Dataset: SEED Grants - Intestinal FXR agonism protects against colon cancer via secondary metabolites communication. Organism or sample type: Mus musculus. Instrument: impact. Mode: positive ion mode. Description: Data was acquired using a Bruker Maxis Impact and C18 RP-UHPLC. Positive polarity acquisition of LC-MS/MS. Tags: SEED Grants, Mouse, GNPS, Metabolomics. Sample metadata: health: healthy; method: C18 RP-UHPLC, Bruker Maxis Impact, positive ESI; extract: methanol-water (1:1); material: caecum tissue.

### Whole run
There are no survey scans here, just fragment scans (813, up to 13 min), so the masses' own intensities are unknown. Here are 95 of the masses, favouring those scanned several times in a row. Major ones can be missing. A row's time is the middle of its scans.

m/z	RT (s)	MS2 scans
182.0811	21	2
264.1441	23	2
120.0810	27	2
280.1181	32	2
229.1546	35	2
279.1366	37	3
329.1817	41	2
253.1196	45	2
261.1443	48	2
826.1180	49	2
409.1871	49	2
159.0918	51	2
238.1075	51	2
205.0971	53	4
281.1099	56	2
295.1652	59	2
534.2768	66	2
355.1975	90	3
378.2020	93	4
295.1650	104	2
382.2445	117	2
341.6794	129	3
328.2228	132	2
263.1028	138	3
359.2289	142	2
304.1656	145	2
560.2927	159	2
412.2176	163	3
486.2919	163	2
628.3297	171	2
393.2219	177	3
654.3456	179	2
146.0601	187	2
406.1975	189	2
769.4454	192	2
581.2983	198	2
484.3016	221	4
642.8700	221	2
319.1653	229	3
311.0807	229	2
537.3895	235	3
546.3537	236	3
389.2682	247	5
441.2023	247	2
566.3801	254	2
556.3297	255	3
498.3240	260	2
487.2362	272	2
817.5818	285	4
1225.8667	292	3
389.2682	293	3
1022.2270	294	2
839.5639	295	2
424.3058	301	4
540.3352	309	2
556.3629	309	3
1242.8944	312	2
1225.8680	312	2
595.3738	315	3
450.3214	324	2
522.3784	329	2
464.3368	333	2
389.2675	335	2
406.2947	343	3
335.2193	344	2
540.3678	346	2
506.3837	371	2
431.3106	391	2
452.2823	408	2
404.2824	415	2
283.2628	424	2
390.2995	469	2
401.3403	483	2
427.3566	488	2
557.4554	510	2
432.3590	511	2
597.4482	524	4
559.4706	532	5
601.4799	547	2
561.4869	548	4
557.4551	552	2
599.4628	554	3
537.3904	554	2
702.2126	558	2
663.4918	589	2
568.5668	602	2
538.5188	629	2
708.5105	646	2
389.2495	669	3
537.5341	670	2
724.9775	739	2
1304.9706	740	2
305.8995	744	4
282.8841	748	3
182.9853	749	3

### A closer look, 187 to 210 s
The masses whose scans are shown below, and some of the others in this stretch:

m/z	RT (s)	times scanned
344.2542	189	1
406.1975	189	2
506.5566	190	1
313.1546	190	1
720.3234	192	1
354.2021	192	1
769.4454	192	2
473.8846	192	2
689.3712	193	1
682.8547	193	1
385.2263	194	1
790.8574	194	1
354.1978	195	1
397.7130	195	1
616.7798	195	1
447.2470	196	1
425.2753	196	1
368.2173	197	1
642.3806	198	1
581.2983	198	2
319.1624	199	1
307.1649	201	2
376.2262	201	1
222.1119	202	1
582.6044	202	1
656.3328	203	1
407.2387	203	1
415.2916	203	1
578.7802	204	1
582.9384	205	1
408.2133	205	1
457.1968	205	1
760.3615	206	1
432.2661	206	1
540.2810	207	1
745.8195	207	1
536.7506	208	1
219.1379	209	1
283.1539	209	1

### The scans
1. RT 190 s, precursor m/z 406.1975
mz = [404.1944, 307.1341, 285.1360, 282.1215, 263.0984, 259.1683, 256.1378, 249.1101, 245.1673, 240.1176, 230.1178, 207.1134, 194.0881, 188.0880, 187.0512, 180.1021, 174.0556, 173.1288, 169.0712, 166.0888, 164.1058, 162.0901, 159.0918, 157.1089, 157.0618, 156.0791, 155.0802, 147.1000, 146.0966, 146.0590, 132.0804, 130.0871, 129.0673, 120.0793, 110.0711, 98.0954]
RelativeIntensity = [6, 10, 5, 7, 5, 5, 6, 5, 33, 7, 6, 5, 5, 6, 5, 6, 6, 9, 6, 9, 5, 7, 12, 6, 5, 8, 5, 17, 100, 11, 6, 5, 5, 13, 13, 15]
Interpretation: Ion formula probably C20H28N3O6+. This scan alone may not settle the call.
Peak assignments:
- m/z 98.0954 C6H12N+
- m/z 110.0711 C5H8N3+
- m/z 130.0871 C6H12NO2+
- m/z 132.0804 C9H10N+
- m/z 146.0590 C9H8NO+
- m/z 146.0966 C10H12N+
- m/z 159.0918 C10H11N2+
- m/z 169.0712 C5H13O6+
- m/z 173.1288 C8H17N2O2+
- m/z 174.0556 C10H8NO2+
- m/z 180.1021 C10H14NO2+
- m/z 207.1134 C11H15N2O2+ (C9H13NO4 lost)
- m/z 230.1178 C14H16NO2+ (C6H12N2O4 lost)
- m/z 259.1683 C17H23O2+ (C3H5N3O4 lost)
Candidates for C20H27N3O6 [M+H]+, with the chance of each:
- 0.30 Febarbamate, CCCCOCC(CN1C(=O)NC(=O)C(CC)(c2ccccc2)C1=O)OC(N)=O
- 0.70 other

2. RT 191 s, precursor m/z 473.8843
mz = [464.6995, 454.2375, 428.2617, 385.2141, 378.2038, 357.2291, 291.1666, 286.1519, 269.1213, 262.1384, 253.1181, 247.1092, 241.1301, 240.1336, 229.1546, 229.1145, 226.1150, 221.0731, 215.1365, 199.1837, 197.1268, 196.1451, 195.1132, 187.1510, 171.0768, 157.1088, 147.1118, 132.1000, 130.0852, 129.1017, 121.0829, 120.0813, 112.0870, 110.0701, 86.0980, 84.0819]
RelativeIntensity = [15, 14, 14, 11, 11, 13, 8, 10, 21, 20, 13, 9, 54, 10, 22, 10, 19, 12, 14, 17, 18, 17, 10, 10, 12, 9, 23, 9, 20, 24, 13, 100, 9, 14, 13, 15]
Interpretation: Low-mass fragments fit 171.0768 C7H11N2O3+, 157.1088 C6H13N4O+, 129.1017 C6H13N2O+, 112.0870 C5H10N3+.

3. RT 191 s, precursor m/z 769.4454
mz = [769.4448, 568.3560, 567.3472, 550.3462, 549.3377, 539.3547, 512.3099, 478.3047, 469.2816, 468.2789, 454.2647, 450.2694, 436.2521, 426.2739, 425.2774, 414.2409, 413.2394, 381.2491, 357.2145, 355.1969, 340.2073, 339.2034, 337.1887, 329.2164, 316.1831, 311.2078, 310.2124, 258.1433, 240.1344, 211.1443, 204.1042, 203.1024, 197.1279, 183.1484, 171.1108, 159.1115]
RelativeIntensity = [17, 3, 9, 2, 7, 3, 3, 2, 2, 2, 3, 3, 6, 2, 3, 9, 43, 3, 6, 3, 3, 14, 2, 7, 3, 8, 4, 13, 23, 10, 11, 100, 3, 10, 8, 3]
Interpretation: Ion formula probably C35H61N8O11+.
Peak assignments:
- m/z 183.1484 C10H19N2O+
- m/z 203.1024 C8H15N2O4+
- m/z 211.1443 C11H19N2O2+
- m/z 240.1344 C11H18N3O3+
- m/z 258.1433 C9H18N6O3+•
- m/z 311.2078 C15H27N4O3+
- m/z 357.2145 C17H25N8O+
- m/z 436.2521 C16H34N7O7+
- m/z 769.4448 precursor

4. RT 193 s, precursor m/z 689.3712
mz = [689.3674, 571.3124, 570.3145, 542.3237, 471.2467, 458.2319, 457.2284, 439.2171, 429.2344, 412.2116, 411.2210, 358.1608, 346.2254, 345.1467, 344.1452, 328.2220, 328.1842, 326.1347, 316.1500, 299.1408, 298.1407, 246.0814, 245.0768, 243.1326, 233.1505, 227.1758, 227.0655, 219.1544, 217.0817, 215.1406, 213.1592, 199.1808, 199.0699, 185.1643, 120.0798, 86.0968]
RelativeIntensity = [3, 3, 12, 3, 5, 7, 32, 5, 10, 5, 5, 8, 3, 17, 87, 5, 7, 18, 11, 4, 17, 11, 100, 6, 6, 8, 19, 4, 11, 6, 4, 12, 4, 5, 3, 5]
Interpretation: C30H53N6O12+; most likely C30H52N6O12 as [M+H]+. No structure assigned.
Peak assignments:
- m/z 86.0968 C5H12N+
- m/z 185.1643 C10H21N2O+
- m/z 199.1808 C11H23N2O+
- m/z 217.0817 C8H13N2O5+
- m/z 227.0655 C9H11N2O5+
- m/z 227.1758 C12H23N2O2+
- m/z 233.1505 C11H17N6+
- m/z 245.0768 C9H13N2O6+
- m/z 298.1407 C15H22O6+•
- m/z 316.1500 C13H22N3O6+
- m/z 326.1347 C14H20N3O6+
- m/z 328.2220 C16H30N3O4+
- m/z 344.1452 C14H22N3O7+
- m/z 358.1608 C15H24N3O7+
- m/z 429.2344 C19H33N4O7+
- m/z 689.3674 precursor

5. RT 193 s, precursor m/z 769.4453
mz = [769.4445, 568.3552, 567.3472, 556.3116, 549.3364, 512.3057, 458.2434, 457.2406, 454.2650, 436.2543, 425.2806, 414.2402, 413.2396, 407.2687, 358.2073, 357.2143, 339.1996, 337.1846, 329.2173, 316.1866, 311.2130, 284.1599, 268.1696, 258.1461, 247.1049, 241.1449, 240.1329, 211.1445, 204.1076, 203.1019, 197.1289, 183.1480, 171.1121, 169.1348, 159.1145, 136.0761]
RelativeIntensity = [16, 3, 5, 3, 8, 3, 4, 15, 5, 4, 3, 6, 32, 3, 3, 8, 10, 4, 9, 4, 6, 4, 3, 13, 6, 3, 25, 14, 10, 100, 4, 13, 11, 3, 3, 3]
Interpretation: Ion formula probably C35H61N8O11+.
Peak assignments:
- m/z 171.1121 C8H15N2O2+
- m/z 197.1289 C10H17N2O2+
- m/z 203.1019 C8H15N2O4+
- m/z 211.1445 C11H19N2O2+
- m/z 240.1329 C9H16N6O2+•
- m/z 247.1049 C9H11N8O+
- m/z 258.1461 C12H16N7+
- m/z 316.1866 C14H26N3O5+
- m/z 329.2173 C15H29N4O4+
- m/z 357.2143 C17H25N8O+
- m/z 457.2406 C19H33N6O7+
- m/z 769.4445 precursor

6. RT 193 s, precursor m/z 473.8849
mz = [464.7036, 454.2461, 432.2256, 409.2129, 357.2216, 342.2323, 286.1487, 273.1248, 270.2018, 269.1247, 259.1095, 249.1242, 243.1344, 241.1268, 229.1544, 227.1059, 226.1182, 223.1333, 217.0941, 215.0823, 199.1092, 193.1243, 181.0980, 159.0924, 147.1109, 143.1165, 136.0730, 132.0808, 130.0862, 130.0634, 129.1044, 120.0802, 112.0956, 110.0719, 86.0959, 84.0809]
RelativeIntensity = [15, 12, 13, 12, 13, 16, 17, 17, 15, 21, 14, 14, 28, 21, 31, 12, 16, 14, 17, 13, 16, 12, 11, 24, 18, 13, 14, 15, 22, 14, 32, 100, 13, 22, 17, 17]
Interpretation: Low-mass fragments fit 132.0808 C9H10N+, 130.0862 C6H12NO2+, 120.0802 C8H10N+, 86.0959 C5H12N+, 84.0809 C5H10N+. Often a marker: 120.0802 (phenylalanine immonium), 86.0959 (leucine or isoleucine immonium), 84.0809 (lysine or pipecolate immonium); isomers are possible.

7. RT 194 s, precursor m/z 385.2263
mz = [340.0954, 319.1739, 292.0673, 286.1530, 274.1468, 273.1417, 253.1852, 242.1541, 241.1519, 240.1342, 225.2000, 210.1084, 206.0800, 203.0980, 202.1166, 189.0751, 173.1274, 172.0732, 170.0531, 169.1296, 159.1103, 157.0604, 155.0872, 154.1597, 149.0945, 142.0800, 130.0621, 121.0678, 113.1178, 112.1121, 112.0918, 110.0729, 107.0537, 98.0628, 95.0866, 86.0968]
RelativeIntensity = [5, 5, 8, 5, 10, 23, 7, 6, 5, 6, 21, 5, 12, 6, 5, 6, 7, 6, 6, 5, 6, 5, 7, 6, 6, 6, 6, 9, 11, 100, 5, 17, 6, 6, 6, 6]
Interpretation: Low-mass fragments fit 157.0604 C6H9N2O3+, 112.1121 C7H14N+, 86.0968 C5H12N+. Formula candidates: C18H33N4O3S+ 0.18.

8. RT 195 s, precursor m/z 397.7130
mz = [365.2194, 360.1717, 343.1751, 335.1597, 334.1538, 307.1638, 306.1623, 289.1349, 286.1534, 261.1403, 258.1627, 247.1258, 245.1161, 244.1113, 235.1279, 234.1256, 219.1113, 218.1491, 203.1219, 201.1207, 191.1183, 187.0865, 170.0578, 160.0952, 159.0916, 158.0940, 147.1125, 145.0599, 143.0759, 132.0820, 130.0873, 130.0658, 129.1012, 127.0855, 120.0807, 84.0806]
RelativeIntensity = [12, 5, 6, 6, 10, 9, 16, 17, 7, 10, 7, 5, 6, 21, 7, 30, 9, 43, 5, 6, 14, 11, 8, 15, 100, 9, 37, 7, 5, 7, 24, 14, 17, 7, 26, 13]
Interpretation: Low-mass fragments fit 159.0916 C10H11N2+, 147.1125 C6H15N2O2+, 120.0807 C8H10N+, 84.0806 C5H10N+. Often a marker: 159.0916 (tryptophan immonium), 120.0807 (phenylalanine immonium); isomers are possible.

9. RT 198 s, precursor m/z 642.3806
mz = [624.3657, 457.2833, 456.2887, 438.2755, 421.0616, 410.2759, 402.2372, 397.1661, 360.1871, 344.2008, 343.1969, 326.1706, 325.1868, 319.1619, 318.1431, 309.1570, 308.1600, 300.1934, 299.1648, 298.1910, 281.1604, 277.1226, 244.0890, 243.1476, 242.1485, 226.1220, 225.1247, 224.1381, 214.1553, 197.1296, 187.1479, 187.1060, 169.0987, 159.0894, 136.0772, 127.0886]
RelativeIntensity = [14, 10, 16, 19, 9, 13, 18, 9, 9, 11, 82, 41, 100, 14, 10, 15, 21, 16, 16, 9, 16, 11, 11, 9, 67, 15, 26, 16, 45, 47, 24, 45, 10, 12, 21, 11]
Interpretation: C29H52N7O9+; most likely C29H51N7O9 as [M+H]+. No structure assigned.
Peak assignments:
- m/z 187.1479 C14H19+
- m/z 214.1553 C10H20N3O2+
- m/z 224.1381 C9H16N6O+•
- m/z 226.1220 C15H16NO+
- m/z 242.1485 C9H18N6O2+•
- m/z 277.1226 C19H17O2+
- m/z 281.1604 C13H21N4O3+
- m/z 298.1910 C18H24N3O+
- m/z 299.1648 C19H23O3+
- m/z 300.1934 C15H22N7+
- m/z 308.1600 C15H22N3O4+
- m/z 309.1570 C16H23NO5+•
- m/z 319.1619 C12H23N4O6+
- m/z 325.1868 C15H25N4O4+
- m/z 326.1706 C15H24N3O5+
- m/z 360.1871 C14H26N5O6+
- m/z 438.2755 C26H36N3O3+

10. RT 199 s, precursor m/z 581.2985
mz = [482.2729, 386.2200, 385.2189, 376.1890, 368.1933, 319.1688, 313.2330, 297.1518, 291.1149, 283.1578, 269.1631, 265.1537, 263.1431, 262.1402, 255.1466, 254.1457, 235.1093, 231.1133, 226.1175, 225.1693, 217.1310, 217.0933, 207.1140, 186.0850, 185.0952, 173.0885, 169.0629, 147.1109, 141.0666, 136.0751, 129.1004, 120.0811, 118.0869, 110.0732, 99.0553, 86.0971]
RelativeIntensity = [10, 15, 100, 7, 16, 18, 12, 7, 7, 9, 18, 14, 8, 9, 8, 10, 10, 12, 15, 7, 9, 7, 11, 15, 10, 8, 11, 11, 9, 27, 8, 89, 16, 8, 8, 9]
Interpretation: Low-mass fragments fit 136.0751 C8H10NO+, 120.0811 C8H10N+, 99.0553 C4H7N2O+. Often a marker: 136.0751 (tyrosine immonium), 120.0811 (phenylalanine immonium); isomers are possible.

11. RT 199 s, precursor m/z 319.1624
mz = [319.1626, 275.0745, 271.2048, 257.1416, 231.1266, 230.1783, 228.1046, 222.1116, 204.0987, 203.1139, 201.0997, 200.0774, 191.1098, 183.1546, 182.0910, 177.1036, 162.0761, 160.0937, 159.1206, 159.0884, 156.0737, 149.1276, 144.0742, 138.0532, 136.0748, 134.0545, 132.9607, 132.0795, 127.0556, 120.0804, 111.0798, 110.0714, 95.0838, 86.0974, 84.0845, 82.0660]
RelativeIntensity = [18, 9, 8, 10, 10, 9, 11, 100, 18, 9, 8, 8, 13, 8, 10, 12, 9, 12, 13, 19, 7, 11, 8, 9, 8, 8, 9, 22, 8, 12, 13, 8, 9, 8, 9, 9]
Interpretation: Ion formula probably C15H24N2NaO4+.
Peak assignments:
- m/z 82.0660 C5H8N+
- m/z 111.0798 C7H11O+
- m/z 120.0804 C8H10N+ (C7H14NNaO4 lost)
- m/z 136.0748 C8H10NO+ (C7H14NNaO3 lost)
- m/z 138.0532 C5H9NNaO2+ (C10H15NO2 lost)
- m/z 149.1276 C6H17N2O2+ (C9H7NaO2 lost)
- m/z 159.0884 C8H12N2Na+ (C7H12O4 lost)
- m/z 162.0761 C6H12NO4+ (C9H12NNa lost)
- m/z 201.0997 C10H14N2NaO+ (C5H10O3 lost)
- m/z 204.0987 C10H15NNaO2+ (C5H9NO2 lost)
- m/z 222.1116 C12H16NO3+ (C3H8NNaO lost)
- m/z 319.1626 precursor

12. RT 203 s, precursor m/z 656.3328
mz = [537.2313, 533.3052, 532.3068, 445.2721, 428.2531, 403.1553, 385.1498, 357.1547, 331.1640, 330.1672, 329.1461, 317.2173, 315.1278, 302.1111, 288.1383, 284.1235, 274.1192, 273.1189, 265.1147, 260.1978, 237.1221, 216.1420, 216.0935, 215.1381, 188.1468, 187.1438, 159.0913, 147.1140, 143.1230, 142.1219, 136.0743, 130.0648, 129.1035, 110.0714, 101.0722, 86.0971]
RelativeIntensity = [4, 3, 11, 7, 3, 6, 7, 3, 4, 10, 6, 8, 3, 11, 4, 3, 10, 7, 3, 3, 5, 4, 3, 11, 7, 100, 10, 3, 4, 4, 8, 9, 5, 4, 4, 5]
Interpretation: Low-mass fragments fit 159.0913 C10H11N2+, 130.0648 C9H8N+.

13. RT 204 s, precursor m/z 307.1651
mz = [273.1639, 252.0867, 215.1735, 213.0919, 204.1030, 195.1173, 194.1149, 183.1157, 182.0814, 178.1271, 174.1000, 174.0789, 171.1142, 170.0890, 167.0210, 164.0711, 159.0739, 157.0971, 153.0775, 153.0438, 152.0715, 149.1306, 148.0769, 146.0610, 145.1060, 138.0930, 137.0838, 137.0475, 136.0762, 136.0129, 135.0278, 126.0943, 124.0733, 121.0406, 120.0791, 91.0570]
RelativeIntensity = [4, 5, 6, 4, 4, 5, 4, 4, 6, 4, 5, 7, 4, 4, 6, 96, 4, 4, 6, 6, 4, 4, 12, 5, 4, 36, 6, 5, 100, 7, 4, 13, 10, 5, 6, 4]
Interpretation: Ion formula probably C16H23N2O4+. Another ion of the same compound would help confirm this.
Peak assignments:
- m/z 136.0762 C8H10NO+ (C8H13NO3 lost)
- m/z 152.0715 C8H10NO2+ (C8H13NO2 lost)
- m/z 157.0971 C7H13N2O2+ (C9H10O2 lost)
- m/z 164.0711 C9H10NO2+ (C7H13NO2 lost)
- m/z 182.0814 C9H12NO3+ (C7H11NO lost)
- m/z 195.1173 C15H15+

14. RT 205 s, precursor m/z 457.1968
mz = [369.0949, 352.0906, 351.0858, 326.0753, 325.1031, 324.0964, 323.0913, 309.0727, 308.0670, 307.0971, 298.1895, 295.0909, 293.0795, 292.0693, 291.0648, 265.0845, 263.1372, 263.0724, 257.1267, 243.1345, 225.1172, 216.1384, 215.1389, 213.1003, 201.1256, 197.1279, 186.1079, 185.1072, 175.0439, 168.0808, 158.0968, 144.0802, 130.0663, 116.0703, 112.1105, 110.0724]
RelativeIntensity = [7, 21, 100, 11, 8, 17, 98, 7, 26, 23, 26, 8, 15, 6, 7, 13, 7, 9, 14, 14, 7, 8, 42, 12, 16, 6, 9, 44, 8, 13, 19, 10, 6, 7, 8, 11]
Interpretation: Ion formula probably C24H29N2O7+. This scan alone may not settle the call.
Peak assignments:
- m/z 116.0703 C5H10NO2+
- m/z 144.0802 C10H10N+
- m/z 158.0968 C11H12N+
- m/z 168.0808 C12H10N+
- m/z 185.1072 C12H13N2+
- m/z 197.1279 C10H17N2O2+
- m/z 213.1003 C10H15NO4+•
- m/z 215.1389 C10H19N2O3+
- m/z 216.1384 C14H18NO+
- m/z 243.1345 C11H19N2O4+
- m/z 307.0971 C19H15O4+ (C5H14N2O3 lost)
- m/z 308.0670 C18H12O5+•
- m/z 323.0913 C19H15O5+ (C5H14N2O2 lost)
- m/z 325.1031 C14H17N2O7+ (C10H12 lost)

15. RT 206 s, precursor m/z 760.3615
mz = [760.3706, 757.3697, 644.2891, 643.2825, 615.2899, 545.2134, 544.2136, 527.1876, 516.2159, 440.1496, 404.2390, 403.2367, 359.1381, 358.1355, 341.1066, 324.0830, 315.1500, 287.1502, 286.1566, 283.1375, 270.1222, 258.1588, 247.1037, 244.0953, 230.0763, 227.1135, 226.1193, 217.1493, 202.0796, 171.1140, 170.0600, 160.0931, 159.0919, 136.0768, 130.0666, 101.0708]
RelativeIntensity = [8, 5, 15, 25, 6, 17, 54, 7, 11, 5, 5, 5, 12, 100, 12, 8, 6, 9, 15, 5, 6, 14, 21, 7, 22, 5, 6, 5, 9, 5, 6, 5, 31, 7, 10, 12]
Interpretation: C34H50N9O11+; most likely C34H49N9O11 as [M+H]+. No structure assigned.
Peak assignments:
- m/z 101.0708 C4H9N2O+
- m/z 159.0919 C10H11N2+
- m/z 170.0600 C11H8NO+
- m/z 226.1193 C10H16N3O3+
- m/z 227.1135 C9H15N4O3+
- m/z 230.0763 C8H12N3O5+
- m/z 247.1037 C8H15N4O5+
- m/z 258.1588 C13H18N6+•
- m/z 286.1566 C18H22O3+•
- m/z 287.1502 C15H19N4O2+
- m/z 358.1355 C13H20N5O7+
- m/z 516.2159 C18H30N9O9+
- m/z 527.1876 C24H27N6O8+
- m/z 544.2136 C24H30N7O8+
- m/z 545.2134 C27H33N2O10+
- m/z 643.2825 C29H39N8O9+ (C5H11NO2 lost)
- m/z 644.2891 C29H40N8O9+•
- m/z 760.3706 precursor
Candidates for C34H49N9O11 [M+H]+, with the chance of each:
- 0.20 CC(C)C(NC(=O)C(NC(=O)C(Cc1c[nH]c2ccccc12)NC(=O)C(CCC(N)=O)NC(=O)C(CC(=O)O)NC(=O)C(N)CC(N)=O)C(C)C)C(=O)O (in silico)
- 0.80 other

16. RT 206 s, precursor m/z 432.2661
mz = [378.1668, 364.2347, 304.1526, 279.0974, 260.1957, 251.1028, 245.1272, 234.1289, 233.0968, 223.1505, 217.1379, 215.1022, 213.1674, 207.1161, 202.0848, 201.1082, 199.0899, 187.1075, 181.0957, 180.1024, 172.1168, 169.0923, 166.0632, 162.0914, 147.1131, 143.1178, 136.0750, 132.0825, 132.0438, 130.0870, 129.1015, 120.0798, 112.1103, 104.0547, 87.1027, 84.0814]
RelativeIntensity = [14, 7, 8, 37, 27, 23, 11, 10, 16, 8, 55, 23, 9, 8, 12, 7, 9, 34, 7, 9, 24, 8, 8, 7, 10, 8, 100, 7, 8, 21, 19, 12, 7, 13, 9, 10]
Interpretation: Low-mass fragments fit 147.1131 C6H15N2O2+, 143.1178 C7H15N2O+.

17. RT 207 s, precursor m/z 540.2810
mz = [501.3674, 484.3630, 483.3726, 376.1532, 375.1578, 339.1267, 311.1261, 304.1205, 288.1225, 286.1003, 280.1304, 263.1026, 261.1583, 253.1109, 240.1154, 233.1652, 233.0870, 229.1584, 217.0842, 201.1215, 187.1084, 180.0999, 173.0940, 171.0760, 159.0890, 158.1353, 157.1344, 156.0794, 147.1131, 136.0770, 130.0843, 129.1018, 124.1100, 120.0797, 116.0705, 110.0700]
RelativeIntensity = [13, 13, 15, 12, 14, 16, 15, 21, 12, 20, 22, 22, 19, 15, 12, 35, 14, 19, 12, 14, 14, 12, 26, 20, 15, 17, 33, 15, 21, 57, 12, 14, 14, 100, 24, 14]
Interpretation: Ion formula probably C28H38N5O6+.
Peak assignments:
- m/z 116.0705 C5H10NO2+
- m/z 129.1018 C6H13N2O+
- m/z 147.1131 C6H15N2O2+
- m/z 157.1344 C8H17N2O+
- m/z 171.0760 C7H11N2O3+
- m/z 173.0940 C10H11N3+•
- m/z 187.1084 C8H15N2O3+
- m/z 217.0842 C11H11N3O2+•
- m/z 229.1584 C16H21O+
- m/z 233.0870 C7H13N4O5+
- m/z 233.1652 C14H21N2O+
- m/z 261.1583 C13H19N5O+•
- m/z 263.1026 C13H15N2O4+
- m/z 280.1304 C15H20O5+•
- m/z 288.1225 C16H18NO4+
- m/z 304.1205 C19H16N2O2+•
- m/z 311.1261 C17H17N3O3+•
- m/z 376.1532 C23H22NO4+ (C5H16N4O2 lost)

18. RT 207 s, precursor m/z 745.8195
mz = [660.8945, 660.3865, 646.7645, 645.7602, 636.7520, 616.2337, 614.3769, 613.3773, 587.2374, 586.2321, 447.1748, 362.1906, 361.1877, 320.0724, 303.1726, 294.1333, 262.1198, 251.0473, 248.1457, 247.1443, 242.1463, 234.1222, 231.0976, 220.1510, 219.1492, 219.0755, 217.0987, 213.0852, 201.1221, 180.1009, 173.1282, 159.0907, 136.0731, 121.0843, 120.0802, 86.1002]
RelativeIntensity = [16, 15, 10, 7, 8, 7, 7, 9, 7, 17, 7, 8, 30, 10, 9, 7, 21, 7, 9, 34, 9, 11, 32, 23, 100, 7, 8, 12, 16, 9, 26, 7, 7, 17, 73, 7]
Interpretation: Low-mass fragments fit 173.1282 C8H17N2O2+, 120.0802 C8H10N+. Often a marker: 120.0802 (phenylalanine immonium); isomers are possible.

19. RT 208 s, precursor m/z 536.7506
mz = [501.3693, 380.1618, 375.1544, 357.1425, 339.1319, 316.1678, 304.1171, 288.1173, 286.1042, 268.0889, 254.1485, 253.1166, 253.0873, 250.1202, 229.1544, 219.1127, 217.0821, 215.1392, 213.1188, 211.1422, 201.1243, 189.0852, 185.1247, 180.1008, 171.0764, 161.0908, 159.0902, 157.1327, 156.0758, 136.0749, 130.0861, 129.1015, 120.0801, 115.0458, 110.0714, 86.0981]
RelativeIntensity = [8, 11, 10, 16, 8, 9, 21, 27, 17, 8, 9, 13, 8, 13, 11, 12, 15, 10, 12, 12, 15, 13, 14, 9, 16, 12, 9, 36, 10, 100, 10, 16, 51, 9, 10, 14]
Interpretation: Low-mass fragments fit 171.0764 C7H11N2O3+, 130.0861 C6H12NO2+, 110.0714 C5H8N3+.

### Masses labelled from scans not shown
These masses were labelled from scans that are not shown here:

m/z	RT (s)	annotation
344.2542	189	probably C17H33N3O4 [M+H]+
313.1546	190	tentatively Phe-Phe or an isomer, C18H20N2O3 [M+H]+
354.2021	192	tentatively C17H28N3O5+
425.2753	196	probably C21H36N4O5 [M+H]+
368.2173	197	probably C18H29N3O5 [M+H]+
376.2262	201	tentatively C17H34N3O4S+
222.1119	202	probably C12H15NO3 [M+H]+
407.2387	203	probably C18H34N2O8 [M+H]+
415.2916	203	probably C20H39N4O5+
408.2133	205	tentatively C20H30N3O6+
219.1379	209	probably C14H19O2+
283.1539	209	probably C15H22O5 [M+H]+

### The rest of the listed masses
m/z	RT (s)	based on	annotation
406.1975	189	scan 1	tentatively C20H28N3O6+
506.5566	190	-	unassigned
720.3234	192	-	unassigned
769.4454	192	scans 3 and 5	tentatively C35H61N8O11+
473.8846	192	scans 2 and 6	unassigned
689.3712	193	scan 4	probably C30H52N6O12 [M+H]+
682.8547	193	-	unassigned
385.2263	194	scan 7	unassigned
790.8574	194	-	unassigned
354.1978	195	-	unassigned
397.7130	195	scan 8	unassigned
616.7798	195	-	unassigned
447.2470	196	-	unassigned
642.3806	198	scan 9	probably C29H51N7O9 [M+H]+
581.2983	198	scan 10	unassigned
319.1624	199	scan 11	tentatively C15H24N2NaO4+
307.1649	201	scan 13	tentatively C16H23N2O4+
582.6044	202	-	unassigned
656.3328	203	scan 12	unassigned
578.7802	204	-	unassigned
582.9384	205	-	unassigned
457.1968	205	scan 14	tentatively C24H29N2O7+
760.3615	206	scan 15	probably C34H49N9O11 [M+H]+
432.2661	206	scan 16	unassigned
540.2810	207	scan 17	tentatively C28H38N5O6+
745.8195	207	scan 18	unassigned
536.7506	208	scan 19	unassigned